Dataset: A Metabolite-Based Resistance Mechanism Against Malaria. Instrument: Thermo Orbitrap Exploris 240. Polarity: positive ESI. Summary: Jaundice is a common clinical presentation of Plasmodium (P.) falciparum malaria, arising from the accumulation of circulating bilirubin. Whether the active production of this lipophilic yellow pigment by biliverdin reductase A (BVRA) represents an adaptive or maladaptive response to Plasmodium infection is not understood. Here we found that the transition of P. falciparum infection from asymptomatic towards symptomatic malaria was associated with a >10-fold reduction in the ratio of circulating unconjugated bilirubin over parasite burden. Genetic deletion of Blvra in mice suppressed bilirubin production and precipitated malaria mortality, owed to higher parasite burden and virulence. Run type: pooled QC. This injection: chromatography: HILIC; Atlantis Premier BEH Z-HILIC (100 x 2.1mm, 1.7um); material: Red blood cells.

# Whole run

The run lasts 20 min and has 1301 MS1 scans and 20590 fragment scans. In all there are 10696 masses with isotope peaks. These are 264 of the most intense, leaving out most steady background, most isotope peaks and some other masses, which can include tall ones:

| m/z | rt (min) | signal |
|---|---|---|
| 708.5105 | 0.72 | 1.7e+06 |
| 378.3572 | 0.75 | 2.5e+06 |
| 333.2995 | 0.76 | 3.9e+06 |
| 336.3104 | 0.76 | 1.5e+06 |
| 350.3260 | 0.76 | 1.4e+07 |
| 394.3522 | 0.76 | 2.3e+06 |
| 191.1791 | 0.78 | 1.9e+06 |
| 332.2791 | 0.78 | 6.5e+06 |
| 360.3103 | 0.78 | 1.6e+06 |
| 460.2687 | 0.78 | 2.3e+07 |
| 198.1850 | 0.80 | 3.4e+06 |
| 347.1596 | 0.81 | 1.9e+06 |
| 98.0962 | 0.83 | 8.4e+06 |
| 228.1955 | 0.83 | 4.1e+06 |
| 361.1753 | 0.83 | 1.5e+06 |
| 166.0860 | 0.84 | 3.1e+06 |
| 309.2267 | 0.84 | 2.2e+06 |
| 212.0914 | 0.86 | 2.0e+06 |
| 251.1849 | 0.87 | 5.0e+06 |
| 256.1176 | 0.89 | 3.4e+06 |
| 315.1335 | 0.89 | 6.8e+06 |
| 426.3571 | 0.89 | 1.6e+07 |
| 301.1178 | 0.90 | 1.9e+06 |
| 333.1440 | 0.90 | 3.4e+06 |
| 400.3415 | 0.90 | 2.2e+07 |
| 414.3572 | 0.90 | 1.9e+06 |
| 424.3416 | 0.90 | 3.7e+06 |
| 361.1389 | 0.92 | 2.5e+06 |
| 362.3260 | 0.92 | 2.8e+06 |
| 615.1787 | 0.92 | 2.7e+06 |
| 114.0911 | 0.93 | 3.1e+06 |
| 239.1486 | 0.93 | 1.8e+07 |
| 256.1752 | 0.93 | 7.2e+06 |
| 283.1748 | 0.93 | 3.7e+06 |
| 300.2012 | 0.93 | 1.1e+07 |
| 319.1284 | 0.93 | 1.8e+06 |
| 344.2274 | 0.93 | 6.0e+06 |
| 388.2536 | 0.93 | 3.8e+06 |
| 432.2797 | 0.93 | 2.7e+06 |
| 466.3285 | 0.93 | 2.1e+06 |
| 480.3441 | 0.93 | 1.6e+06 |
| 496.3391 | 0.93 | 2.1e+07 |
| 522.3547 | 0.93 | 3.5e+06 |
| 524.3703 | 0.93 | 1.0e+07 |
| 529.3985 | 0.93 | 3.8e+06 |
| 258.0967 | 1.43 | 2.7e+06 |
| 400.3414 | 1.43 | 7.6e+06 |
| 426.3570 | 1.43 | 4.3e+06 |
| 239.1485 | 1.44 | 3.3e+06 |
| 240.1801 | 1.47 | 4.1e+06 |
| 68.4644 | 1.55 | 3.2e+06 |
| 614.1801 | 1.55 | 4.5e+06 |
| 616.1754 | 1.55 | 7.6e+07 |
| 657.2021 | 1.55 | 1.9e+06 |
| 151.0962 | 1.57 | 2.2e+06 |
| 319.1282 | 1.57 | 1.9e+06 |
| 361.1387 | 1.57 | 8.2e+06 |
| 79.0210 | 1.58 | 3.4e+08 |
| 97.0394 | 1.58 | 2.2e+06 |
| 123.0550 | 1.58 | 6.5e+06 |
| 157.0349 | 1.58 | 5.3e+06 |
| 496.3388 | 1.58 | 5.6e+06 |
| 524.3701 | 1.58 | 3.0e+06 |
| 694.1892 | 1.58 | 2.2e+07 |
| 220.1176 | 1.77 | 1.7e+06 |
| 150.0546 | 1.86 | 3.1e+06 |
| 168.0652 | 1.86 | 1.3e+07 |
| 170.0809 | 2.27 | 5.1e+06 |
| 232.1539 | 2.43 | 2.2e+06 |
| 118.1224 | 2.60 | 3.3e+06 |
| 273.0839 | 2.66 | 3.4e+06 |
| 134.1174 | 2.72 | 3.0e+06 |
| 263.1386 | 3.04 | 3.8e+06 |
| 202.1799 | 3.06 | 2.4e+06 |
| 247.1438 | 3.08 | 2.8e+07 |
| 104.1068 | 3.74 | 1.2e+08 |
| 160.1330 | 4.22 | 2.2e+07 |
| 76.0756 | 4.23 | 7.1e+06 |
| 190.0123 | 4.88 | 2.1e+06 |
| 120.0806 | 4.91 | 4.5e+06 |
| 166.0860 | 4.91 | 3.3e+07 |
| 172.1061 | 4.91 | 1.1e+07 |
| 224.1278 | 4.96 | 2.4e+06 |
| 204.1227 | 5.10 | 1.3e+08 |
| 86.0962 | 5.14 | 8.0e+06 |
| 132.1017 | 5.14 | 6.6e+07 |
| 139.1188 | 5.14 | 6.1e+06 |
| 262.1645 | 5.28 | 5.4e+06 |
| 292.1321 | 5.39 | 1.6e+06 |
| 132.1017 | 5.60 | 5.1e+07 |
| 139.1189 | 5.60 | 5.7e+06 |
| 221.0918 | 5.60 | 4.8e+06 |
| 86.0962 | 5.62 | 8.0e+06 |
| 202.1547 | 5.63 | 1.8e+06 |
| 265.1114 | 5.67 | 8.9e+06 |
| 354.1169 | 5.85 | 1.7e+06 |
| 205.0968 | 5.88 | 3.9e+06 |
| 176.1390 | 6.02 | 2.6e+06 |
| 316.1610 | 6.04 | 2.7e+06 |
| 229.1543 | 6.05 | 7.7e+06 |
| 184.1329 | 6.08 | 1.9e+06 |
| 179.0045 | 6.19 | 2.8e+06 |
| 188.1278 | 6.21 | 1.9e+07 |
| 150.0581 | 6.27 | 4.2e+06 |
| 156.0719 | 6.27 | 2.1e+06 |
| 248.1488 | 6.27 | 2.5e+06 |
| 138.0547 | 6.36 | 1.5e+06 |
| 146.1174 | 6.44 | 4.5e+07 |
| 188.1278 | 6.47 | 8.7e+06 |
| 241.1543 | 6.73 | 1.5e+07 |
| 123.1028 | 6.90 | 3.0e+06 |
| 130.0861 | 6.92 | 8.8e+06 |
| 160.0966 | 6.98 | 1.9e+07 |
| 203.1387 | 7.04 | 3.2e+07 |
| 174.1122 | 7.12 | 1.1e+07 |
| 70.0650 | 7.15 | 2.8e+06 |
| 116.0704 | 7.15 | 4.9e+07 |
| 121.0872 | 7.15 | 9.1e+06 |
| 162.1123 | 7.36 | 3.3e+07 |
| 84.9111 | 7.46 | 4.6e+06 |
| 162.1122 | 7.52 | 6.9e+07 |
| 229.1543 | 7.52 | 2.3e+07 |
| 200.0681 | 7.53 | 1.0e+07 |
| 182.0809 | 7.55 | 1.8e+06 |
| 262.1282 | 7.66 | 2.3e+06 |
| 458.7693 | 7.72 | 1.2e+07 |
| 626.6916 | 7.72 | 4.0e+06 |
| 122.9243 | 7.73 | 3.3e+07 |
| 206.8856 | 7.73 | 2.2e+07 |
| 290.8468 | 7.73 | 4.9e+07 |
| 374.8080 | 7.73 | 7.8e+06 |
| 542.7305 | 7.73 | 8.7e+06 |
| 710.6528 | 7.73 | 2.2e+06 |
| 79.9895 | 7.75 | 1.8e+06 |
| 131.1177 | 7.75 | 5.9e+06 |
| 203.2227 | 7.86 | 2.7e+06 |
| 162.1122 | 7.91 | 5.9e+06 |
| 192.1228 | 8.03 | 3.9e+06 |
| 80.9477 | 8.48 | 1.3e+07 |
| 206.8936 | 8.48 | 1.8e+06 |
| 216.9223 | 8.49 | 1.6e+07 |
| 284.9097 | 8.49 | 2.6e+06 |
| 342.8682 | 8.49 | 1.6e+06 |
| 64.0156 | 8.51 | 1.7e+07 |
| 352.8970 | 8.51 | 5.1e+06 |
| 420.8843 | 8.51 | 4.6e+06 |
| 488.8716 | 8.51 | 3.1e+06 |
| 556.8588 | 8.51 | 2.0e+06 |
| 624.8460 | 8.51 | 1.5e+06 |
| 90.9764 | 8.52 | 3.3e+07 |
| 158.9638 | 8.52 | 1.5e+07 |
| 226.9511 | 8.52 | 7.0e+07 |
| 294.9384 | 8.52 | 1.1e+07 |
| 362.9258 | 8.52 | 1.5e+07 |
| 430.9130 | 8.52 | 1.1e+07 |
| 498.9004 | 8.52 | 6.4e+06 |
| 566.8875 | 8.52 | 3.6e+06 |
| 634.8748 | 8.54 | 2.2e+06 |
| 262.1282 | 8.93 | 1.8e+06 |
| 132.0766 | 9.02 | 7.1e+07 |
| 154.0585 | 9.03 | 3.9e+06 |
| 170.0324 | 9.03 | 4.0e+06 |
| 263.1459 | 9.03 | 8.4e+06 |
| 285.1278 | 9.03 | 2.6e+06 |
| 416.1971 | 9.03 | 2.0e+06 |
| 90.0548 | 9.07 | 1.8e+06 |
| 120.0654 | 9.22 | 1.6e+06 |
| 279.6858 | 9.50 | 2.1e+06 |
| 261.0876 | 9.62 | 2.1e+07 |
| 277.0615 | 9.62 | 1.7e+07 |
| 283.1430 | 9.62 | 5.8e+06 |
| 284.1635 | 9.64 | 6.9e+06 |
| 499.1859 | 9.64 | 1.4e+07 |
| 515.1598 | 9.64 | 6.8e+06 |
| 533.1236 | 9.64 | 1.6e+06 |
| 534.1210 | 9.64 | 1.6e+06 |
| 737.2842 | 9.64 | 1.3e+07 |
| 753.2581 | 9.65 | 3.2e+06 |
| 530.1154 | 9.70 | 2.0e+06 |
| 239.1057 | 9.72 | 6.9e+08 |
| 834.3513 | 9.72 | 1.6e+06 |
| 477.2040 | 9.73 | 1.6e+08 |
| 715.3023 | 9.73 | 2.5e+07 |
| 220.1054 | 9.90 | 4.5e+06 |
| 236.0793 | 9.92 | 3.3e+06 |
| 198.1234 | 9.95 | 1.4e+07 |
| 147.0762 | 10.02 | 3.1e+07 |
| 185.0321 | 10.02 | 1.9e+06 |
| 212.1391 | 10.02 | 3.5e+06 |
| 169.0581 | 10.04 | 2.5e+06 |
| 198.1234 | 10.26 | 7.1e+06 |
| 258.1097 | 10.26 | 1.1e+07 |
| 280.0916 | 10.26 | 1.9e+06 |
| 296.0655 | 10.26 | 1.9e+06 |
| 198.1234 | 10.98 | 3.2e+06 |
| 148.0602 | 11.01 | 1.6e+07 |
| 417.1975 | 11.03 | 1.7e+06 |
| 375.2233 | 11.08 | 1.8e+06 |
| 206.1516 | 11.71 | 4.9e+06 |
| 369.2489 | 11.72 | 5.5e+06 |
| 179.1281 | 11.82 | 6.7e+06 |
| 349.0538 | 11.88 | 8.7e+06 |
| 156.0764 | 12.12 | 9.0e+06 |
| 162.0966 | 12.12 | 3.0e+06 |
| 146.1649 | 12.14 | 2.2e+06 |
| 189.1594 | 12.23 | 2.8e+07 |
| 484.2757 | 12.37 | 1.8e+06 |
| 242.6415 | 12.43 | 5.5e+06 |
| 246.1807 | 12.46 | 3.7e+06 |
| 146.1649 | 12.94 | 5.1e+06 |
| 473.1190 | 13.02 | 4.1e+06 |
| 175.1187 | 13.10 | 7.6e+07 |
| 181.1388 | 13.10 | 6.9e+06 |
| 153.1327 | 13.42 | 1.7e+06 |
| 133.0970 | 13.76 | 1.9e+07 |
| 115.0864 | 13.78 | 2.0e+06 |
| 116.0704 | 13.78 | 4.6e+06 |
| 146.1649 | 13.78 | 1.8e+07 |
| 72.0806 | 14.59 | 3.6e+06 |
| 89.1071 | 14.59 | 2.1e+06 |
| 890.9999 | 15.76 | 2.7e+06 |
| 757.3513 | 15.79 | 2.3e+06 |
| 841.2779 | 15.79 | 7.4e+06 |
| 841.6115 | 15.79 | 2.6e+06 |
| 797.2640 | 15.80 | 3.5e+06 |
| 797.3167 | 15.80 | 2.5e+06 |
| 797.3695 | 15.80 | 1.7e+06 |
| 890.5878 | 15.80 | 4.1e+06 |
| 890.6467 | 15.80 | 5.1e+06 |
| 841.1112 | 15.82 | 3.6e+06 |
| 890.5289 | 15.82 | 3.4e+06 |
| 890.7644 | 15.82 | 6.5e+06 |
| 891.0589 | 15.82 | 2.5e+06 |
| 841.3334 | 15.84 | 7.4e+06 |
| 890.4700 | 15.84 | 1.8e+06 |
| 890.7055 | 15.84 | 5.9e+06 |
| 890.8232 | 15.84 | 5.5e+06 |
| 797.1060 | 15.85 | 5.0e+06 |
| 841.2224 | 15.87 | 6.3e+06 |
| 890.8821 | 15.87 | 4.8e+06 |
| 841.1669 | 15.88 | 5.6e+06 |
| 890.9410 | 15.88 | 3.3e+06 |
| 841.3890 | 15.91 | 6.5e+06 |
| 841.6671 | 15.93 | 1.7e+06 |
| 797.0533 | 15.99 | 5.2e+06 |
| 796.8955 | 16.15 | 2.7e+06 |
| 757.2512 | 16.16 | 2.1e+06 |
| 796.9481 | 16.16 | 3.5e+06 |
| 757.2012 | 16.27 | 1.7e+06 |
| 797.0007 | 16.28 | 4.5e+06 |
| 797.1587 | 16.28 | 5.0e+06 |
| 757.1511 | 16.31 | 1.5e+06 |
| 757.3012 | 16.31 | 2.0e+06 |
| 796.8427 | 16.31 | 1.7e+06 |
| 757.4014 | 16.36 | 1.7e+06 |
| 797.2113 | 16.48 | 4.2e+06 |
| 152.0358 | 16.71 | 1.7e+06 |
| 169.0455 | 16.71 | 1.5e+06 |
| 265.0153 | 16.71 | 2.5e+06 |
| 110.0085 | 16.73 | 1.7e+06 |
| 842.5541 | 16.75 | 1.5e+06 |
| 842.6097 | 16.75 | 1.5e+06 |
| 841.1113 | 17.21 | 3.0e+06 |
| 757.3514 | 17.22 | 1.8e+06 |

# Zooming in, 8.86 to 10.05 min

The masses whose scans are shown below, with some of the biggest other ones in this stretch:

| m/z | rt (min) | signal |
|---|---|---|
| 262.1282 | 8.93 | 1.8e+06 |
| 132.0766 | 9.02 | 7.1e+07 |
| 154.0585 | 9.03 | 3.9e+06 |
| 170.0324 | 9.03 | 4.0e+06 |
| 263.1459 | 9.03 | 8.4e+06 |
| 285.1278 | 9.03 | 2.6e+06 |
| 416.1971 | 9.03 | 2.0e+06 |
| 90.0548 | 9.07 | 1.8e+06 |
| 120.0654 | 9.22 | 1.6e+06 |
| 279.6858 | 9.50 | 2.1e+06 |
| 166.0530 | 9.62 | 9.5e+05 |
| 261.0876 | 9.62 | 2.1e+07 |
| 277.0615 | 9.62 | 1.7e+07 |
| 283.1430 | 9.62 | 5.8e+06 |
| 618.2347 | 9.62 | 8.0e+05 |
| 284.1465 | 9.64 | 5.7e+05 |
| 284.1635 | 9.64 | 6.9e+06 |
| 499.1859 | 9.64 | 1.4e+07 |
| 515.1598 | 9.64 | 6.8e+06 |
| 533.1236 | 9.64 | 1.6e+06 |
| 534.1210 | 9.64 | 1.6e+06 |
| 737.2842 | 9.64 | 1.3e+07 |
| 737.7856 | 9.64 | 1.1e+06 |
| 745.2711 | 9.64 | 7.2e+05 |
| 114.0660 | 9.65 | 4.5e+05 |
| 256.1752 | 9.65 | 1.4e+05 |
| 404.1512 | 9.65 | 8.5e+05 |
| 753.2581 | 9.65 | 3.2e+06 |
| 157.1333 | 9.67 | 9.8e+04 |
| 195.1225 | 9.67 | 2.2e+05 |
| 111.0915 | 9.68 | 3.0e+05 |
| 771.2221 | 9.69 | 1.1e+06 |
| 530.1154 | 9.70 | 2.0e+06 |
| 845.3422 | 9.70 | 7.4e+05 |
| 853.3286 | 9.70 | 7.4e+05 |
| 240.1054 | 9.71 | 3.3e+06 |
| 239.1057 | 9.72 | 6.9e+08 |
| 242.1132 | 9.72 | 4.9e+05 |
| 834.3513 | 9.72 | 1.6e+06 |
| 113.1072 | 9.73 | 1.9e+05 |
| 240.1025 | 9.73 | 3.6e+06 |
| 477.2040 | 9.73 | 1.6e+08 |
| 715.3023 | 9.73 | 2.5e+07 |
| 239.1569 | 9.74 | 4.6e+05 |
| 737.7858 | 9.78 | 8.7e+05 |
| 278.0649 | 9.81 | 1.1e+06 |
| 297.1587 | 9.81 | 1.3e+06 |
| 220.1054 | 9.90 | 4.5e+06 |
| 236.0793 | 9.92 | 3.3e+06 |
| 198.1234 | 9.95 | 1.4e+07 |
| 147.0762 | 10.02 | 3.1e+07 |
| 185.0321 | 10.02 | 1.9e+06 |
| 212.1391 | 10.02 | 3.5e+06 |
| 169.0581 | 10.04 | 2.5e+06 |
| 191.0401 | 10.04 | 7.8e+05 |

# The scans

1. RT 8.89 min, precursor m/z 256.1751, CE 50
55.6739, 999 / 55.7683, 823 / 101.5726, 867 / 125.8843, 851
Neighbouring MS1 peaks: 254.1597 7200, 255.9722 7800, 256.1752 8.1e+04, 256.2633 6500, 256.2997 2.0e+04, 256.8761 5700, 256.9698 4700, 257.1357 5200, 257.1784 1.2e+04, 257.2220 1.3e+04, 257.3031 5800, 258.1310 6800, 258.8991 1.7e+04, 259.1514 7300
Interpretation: Ion formula C10H26NO6+; adduct and structure open. Another ion of the same compound would help confirm this. Much of the strong signal is not assigned to this ion.

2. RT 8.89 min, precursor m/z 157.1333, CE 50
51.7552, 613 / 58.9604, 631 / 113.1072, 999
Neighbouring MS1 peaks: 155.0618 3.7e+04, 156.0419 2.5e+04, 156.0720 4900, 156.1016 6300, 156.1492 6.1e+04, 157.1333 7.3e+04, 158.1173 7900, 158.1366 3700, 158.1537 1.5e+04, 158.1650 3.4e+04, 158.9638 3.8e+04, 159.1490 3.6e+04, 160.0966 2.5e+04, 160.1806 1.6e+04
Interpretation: Ion formula C8H17N2O+; adduct and structure open. A better scan would help confirm this. Much of the strong signal is not assigned to this ion.

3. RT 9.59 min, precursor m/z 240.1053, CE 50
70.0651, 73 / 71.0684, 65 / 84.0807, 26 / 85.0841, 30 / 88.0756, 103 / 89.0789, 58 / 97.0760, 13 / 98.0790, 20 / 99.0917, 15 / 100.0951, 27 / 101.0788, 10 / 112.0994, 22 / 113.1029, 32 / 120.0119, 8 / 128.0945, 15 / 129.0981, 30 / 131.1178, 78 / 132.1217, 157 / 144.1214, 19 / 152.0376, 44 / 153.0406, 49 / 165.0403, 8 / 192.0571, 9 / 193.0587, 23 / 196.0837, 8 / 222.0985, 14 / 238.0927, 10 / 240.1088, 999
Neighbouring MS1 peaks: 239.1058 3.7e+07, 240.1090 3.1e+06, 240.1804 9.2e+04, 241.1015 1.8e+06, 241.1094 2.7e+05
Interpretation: Small ions: 88.0756 C4H10NO+, 84.0807 C5H10N+, 70.0651 C4H8N+. Formula: undetermined. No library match. The spectrum may be mixed.

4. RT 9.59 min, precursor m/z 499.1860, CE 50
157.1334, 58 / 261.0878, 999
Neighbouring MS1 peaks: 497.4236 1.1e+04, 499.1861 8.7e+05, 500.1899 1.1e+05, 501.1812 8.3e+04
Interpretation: Tentative composition C16H36N4NaO8S2+.

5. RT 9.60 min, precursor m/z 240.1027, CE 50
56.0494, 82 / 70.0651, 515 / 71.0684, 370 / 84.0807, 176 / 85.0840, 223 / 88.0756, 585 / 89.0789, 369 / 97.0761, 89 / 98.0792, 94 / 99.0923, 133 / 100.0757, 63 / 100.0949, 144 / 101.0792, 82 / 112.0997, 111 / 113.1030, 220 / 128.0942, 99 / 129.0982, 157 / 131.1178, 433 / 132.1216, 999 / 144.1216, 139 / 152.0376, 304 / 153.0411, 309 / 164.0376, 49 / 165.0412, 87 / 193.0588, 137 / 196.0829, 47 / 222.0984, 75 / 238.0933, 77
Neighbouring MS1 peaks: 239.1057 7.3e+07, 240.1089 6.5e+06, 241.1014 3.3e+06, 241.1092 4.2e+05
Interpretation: Small ions: 131.1178 C6H15N2O+, 97.0761 C5H9N2+, 88.0756 C4H10NO+, 84.0807 C5H10N+, 70.0651 C4H8N+. Formula: undetermined. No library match. The spectrum may be mixed.

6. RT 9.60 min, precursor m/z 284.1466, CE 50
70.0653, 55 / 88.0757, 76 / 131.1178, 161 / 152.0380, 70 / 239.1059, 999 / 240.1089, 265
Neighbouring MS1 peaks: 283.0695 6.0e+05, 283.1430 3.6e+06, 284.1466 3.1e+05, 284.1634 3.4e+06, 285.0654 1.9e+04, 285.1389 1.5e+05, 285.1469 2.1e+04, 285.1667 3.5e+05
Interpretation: Small ions: 131.1178 C6H15N2O+, 88.0757 C4H10NO+, 70.0653 C4H8N+. Formula: undetermined. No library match. The spectrum may be mixed.

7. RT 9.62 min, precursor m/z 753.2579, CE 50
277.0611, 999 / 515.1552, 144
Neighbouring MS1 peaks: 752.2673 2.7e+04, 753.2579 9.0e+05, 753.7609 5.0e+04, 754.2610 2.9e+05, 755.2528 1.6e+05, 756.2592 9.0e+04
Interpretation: Ranked ion formulas (unconfirmed): C40H41N4O9S+ 0.10. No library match.

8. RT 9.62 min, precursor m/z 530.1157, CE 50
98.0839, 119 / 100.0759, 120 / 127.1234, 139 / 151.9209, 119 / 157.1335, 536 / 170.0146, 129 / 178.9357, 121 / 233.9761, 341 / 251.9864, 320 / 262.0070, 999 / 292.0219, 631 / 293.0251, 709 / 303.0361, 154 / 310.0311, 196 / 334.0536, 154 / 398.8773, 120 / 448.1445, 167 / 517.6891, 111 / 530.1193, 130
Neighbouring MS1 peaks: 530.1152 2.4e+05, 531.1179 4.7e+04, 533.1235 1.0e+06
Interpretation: Small ions: 157.1335 C8H17N2O+, 100.0759 C5H10NO+. Formula: undetermined. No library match.

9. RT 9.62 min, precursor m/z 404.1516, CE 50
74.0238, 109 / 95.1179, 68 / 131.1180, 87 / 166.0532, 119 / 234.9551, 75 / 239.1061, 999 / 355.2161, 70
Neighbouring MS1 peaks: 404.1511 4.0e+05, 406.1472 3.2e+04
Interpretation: Small ions: 131.1180 C6H15N2O+, 74.0238 C2H4NO2+. Ranked ion formulas (unconfirmed): C23H23N3O2P+ 0.11. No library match.

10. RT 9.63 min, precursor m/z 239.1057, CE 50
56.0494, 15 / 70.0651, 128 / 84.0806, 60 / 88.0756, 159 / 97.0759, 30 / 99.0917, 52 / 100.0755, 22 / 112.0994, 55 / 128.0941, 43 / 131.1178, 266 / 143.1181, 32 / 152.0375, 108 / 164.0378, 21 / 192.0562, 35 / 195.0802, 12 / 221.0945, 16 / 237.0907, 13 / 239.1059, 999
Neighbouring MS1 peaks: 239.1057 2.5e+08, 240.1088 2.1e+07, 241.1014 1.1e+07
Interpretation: Putatively 4-(2-Hydroxyethyl)-1-piperazineethanesulfonic acid (C8H18N2O4S, [M+H]+): O=S(=O)([O-])CCN1CC[NH+](CCO)CC1 Stereochemistry is not determined. Class: Diazinanes.

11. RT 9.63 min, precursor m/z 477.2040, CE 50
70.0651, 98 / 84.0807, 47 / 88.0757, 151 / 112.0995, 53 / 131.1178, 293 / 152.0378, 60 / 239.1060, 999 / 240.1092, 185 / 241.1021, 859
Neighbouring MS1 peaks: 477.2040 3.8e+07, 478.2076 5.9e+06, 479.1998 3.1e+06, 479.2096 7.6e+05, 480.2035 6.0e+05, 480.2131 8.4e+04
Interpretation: Appears at about the same time as scan 10, and together they fit one molecule, C8H18N2O4S, as [M+H]+ there and [2M+H]+ here. That would make the ion C16H37N4O8S2+.

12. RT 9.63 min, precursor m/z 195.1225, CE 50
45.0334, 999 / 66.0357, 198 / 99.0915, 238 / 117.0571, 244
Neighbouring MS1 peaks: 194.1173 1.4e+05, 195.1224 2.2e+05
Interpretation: C8H19O5+; most likely C8H18O5 as [M+H]+. No structure assigned.

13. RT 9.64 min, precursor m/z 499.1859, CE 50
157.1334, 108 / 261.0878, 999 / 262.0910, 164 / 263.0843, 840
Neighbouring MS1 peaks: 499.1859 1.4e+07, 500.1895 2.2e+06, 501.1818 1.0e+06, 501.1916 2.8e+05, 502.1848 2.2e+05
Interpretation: Tentative composition C16H36N4NaO8S2+.

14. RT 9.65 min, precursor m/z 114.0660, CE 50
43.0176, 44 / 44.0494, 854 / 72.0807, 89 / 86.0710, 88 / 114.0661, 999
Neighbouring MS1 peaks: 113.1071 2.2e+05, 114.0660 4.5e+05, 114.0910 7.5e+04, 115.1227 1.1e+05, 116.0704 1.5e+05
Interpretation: Neutral losses: CO to 86.0710. Likely Creatinine, CN1CC(=O)NC1=N (C4H7N3O, [M+H]+). Class: Carboxylic acids and derivatives.
Chance of each structure for C4H7N3O [M+H]+:
- 0.87 Creatinine, CN1CC(=O)NC1=N
- 0.13 other

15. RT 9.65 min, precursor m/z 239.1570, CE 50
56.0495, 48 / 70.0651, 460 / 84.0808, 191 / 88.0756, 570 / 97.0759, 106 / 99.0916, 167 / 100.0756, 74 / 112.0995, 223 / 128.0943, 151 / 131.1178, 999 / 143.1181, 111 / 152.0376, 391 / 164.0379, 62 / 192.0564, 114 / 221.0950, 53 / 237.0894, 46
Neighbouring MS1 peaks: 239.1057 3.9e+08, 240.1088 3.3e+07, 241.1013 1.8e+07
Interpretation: Small ions: 99.0916 C5H11N2+, 97.0759 C5H9N2+, 84.0808 C5H10N+, 70.0651 C4H8N+. Formula: undetermined. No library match. The spectrum may be mixed.

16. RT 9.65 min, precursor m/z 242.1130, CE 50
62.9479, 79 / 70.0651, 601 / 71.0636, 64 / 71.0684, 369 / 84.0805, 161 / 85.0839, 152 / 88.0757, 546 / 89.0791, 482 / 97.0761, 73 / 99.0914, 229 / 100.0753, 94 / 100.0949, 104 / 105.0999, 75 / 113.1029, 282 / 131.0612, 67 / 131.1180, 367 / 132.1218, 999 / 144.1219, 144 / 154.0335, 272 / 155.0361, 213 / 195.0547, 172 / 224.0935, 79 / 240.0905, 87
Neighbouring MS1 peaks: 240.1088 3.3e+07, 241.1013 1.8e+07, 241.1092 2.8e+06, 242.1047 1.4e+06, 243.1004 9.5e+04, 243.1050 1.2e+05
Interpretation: Small ions: 131.1180 C6H15N2O+, 99.0914 C5H11N2+, 88.0757 C4H10NO+, 84.0805 C5H10N+, 70.0651 C4H8N+. Formula: undetermined. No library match. The spectrum may be mixed.

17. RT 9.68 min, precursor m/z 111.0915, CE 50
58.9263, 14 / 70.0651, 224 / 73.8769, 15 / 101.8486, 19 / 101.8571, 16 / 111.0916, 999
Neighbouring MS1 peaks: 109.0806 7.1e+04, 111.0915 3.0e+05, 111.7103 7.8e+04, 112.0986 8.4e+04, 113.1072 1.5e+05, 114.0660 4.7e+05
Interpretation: Ion formula C6H11N2+; adduct and structure open.

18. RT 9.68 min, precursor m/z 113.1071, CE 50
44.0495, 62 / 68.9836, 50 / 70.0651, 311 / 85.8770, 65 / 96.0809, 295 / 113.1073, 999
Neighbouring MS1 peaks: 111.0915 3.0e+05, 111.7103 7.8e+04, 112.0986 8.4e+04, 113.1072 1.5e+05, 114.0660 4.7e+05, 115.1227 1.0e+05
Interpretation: Ion formula C6H13N2+; adduct and structure open.
Chance of each structure for C6H12N2 [M+H]+:
- 0.06 2,4,5-trimethyl-2,3-dihydro-1H-imidazole, CC1=C(C)NC(C)N1
- 0.06 5,6-dimethyl-1,2,3,6-tetrahydropyrazine, CC1=NCCNC1C
- 0.06 1,2,3,6,7,8-hexahydro-1,4-diazocine, C1=NCCNCCC1
- 0.03 1-[(2R)-pyrrolidin-2-yl]ethanimine, CC(=N)C1CCCN1
- 0.79 other

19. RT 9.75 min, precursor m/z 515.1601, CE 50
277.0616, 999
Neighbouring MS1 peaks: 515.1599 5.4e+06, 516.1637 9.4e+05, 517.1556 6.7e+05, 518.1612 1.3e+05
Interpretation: Ion formula C16H36KN4O8S2+; adduct and structure open. Another ion of the same compound would help confirm this.

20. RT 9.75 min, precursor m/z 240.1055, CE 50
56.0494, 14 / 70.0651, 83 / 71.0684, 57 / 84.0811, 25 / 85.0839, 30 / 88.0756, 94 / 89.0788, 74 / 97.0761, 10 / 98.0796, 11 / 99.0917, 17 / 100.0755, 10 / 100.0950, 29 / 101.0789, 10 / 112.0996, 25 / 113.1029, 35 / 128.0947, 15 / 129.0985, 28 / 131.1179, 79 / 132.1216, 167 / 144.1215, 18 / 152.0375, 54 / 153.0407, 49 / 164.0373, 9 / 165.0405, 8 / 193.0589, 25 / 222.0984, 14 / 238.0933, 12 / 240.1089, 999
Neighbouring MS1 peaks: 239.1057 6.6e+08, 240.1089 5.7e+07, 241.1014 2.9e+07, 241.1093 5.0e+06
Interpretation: Small ions: 100.0755 C5H10NO+, 88.0756 C4H10NO+, 84.0811 C5H10N+, 70.0651 C4H8N+, 56.0494 C3H6N+. Formula: undetermined. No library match. The spectrum may be mixed.

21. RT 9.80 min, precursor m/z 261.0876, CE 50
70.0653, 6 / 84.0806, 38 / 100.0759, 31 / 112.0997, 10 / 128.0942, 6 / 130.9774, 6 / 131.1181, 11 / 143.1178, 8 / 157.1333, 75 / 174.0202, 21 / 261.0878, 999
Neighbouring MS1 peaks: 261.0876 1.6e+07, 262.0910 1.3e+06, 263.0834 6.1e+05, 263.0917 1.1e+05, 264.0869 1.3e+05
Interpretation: This mass peaks at the same time as that of scan 4, which has this ion among its fragments, so it may be a piece formed before the scan. Without that clue: Best structure, with high confidence: 4-(2-Hydroxyethyl)-1-piperazineethanesulfonic acid, O=S(=O)(O)CCN1CCN(CCO)CC1 (C8H18N2O4S, [M+Na]+). Class: Diazinanes.
Chance of each structure for C8H18N2O4S [M+Na]+:
- 0.98 4-(2-Hydroxyethyl)-1-piperazineethanesulfonic acid, O=S(=O)(O)CCN1CCN(CCO)CC1
- 0.02 other

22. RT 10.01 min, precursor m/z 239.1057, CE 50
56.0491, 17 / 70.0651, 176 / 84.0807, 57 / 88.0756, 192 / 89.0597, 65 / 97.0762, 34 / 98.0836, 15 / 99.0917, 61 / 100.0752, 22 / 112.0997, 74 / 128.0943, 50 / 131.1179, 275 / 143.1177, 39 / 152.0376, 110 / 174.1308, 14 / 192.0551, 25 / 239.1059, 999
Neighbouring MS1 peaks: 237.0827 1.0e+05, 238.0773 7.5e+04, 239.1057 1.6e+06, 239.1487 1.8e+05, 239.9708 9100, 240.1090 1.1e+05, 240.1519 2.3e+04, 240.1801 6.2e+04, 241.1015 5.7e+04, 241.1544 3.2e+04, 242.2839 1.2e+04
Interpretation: [M+H]+, C8H18N2O4S, O=S(=O)([O-])CCN1CC[NH+](CCO)CC1, 4-(2-Hydroxyethyl)-1-piperazineethanesulfonic acid [level 2]. Belongs to Organoheterocyclic compounds / Diazinanes.

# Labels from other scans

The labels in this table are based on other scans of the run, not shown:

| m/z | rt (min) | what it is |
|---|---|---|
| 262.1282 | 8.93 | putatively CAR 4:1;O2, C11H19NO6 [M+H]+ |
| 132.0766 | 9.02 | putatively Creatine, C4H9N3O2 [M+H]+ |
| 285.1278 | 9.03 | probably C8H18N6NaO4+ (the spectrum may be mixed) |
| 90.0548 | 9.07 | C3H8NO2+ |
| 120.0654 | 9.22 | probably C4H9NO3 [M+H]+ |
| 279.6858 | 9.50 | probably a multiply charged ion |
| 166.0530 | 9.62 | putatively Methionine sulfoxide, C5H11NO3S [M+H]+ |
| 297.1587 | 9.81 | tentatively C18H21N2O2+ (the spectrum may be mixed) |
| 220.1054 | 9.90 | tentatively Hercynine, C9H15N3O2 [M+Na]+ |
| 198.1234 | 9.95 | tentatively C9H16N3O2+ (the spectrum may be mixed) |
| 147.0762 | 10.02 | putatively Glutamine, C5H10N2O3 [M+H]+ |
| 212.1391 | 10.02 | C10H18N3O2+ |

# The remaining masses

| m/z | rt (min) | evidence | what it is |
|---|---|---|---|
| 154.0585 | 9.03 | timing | probably [M+Na]+ of the molecule that gives 132.0766 (putatively Creatine) |
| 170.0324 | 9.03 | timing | probably [M+K]+ of the molecule that gives 132.0766 (putatively Creatine) |
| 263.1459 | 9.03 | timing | probably [2M+H]+ of the molecule that gives 132.0766 (putatively Creatine) |
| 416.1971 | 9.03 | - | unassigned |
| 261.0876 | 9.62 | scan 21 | 4-(2-Hydroxyethyl)-1-piperazineethanesulfonic acid, C8H18N2O4S [M+Na]+, usually a lab contaminant |
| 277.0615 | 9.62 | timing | probably [M+K]+ of the molecule that gives 261.0876 (C8H18N2O4S), usually a lab contaminant |
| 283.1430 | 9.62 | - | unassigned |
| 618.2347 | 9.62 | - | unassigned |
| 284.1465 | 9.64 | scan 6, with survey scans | probably an isotope peak of 283.1430 |
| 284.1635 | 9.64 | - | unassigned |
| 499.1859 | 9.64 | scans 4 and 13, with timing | probably [2M+Na]+ of the molecule that gives 261.0876 (C8H18N2O4S), usually a lab contaminant |
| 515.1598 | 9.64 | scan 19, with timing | probably [2M+K]+ of the molecule that gives 261.0876 (C8H18N2O4S), usually a lab contaminant |
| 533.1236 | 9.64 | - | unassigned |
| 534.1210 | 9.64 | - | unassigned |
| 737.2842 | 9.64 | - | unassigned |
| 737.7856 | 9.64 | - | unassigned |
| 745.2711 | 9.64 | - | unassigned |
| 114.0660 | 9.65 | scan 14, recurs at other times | likely Creatinine, C4H7N3O [M+H]+ (perhaps background, or a peak's tail) |
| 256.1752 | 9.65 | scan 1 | probably C10H26NO6+ (the spectrum may be mixed) |
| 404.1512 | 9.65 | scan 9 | unassigned |
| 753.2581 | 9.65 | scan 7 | unassigned |
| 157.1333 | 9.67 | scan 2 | probably C8H17N2O+ (the spectrum may be mixed) |
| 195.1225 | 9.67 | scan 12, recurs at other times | probably C8H18O5 [M+H]+ (perhaps background, or a peak's tail) |
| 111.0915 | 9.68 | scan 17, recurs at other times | C6H11N2+ (perhaps background, or a peak's tail) |
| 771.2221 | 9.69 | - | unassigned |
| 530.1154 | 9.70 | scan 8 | unassigned |
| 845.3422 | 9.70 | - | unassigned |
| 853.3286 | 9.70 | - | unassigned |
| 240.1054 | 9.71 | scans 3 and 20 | unassigned |
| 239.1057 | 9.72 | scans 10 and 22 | putatively 4-(2-Hydroxyethyl)-1-piperazineethanesulfonic acid, C8H18N2O4S [M+H]+, usually a lab contaminant |
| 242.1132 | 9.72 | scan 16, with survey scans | probably an isotope peak of 239.1057 |
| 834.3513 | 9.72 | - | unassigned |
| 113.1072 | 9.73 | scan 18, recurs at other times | C6H13N2+ (perhaps background, or a peak's tail) |
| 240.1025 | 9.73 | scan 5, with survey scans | probably an isotope peak of 239.1057 |
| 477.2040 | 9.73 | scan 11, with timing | probably [2M+H]+ of the molecule that gives 239.1057 (C8H18N2O4S), usually a lab contaminant |
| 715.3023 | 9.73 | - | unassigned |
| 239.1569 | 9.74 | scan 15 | unassigned |
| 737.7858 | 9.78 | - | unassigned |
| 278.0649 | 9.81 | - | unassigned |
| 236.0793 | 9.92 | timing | probably [M+K]+ of the molecule that gives 220.1054 (tentatively Hercynine) |
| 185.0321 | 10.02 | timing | probably [M+K]+ of the molecule that gives 147.0762 (putatively Glutamine) |
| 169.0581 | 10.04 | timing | probably [M+Na]+ of the molecule that gives 147.0762 (putatively Glutamine) |
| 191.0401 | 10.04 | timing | probably [M+2Na-H]+ of the molecule that gives 147.0762 (putatively Glutamine) |

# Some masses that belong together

- At 9.02 min, 4 masses probably come from one molecule, putatively Creatine (C4H9N3O2): 132.0766 [M+H]+, 154.0585 [M+Na]+, 170.0324 [M+K]+ and 263.1459 [2M+H]+.
- At 9.62 min, 4 masses probably come from one molecule, 4-(2-Hydroxyethyl)-1-piperazineethanesulfonic acid (C8H18N2O4S), usually a lab contaminant: 261.0876 [M+Na]+, 277.0615 [M+K]+, 499.1859 [2M+Na]+ and 515.1598 [2M+K]+.
- At 9.72 min, 2 masses probably come from one molecule, putatively 4-(2-Hydroxyethyl)-1-piperazineethanesulfonic acid (C8H18N2O4S), usually a lab contaminant: 239.1057 [M+H]+ and 477.2040 [2M+H]+.
- At 9.90 min, 2 masses probably come from one molecule, tentatively Hercynine (C9H15N3O2): 220.1054 [M+Na]+ and 236.0793 [M+K]+.
- At 10.02 min, 4 masses probably come from one molecule, putatively Glutamine (C5H10N2O3): 147.0762 [M+H]+, 169.0581 [M+Na]+, 185.0321 [M+K]+ and 191.0401 [M+2Na-H]+.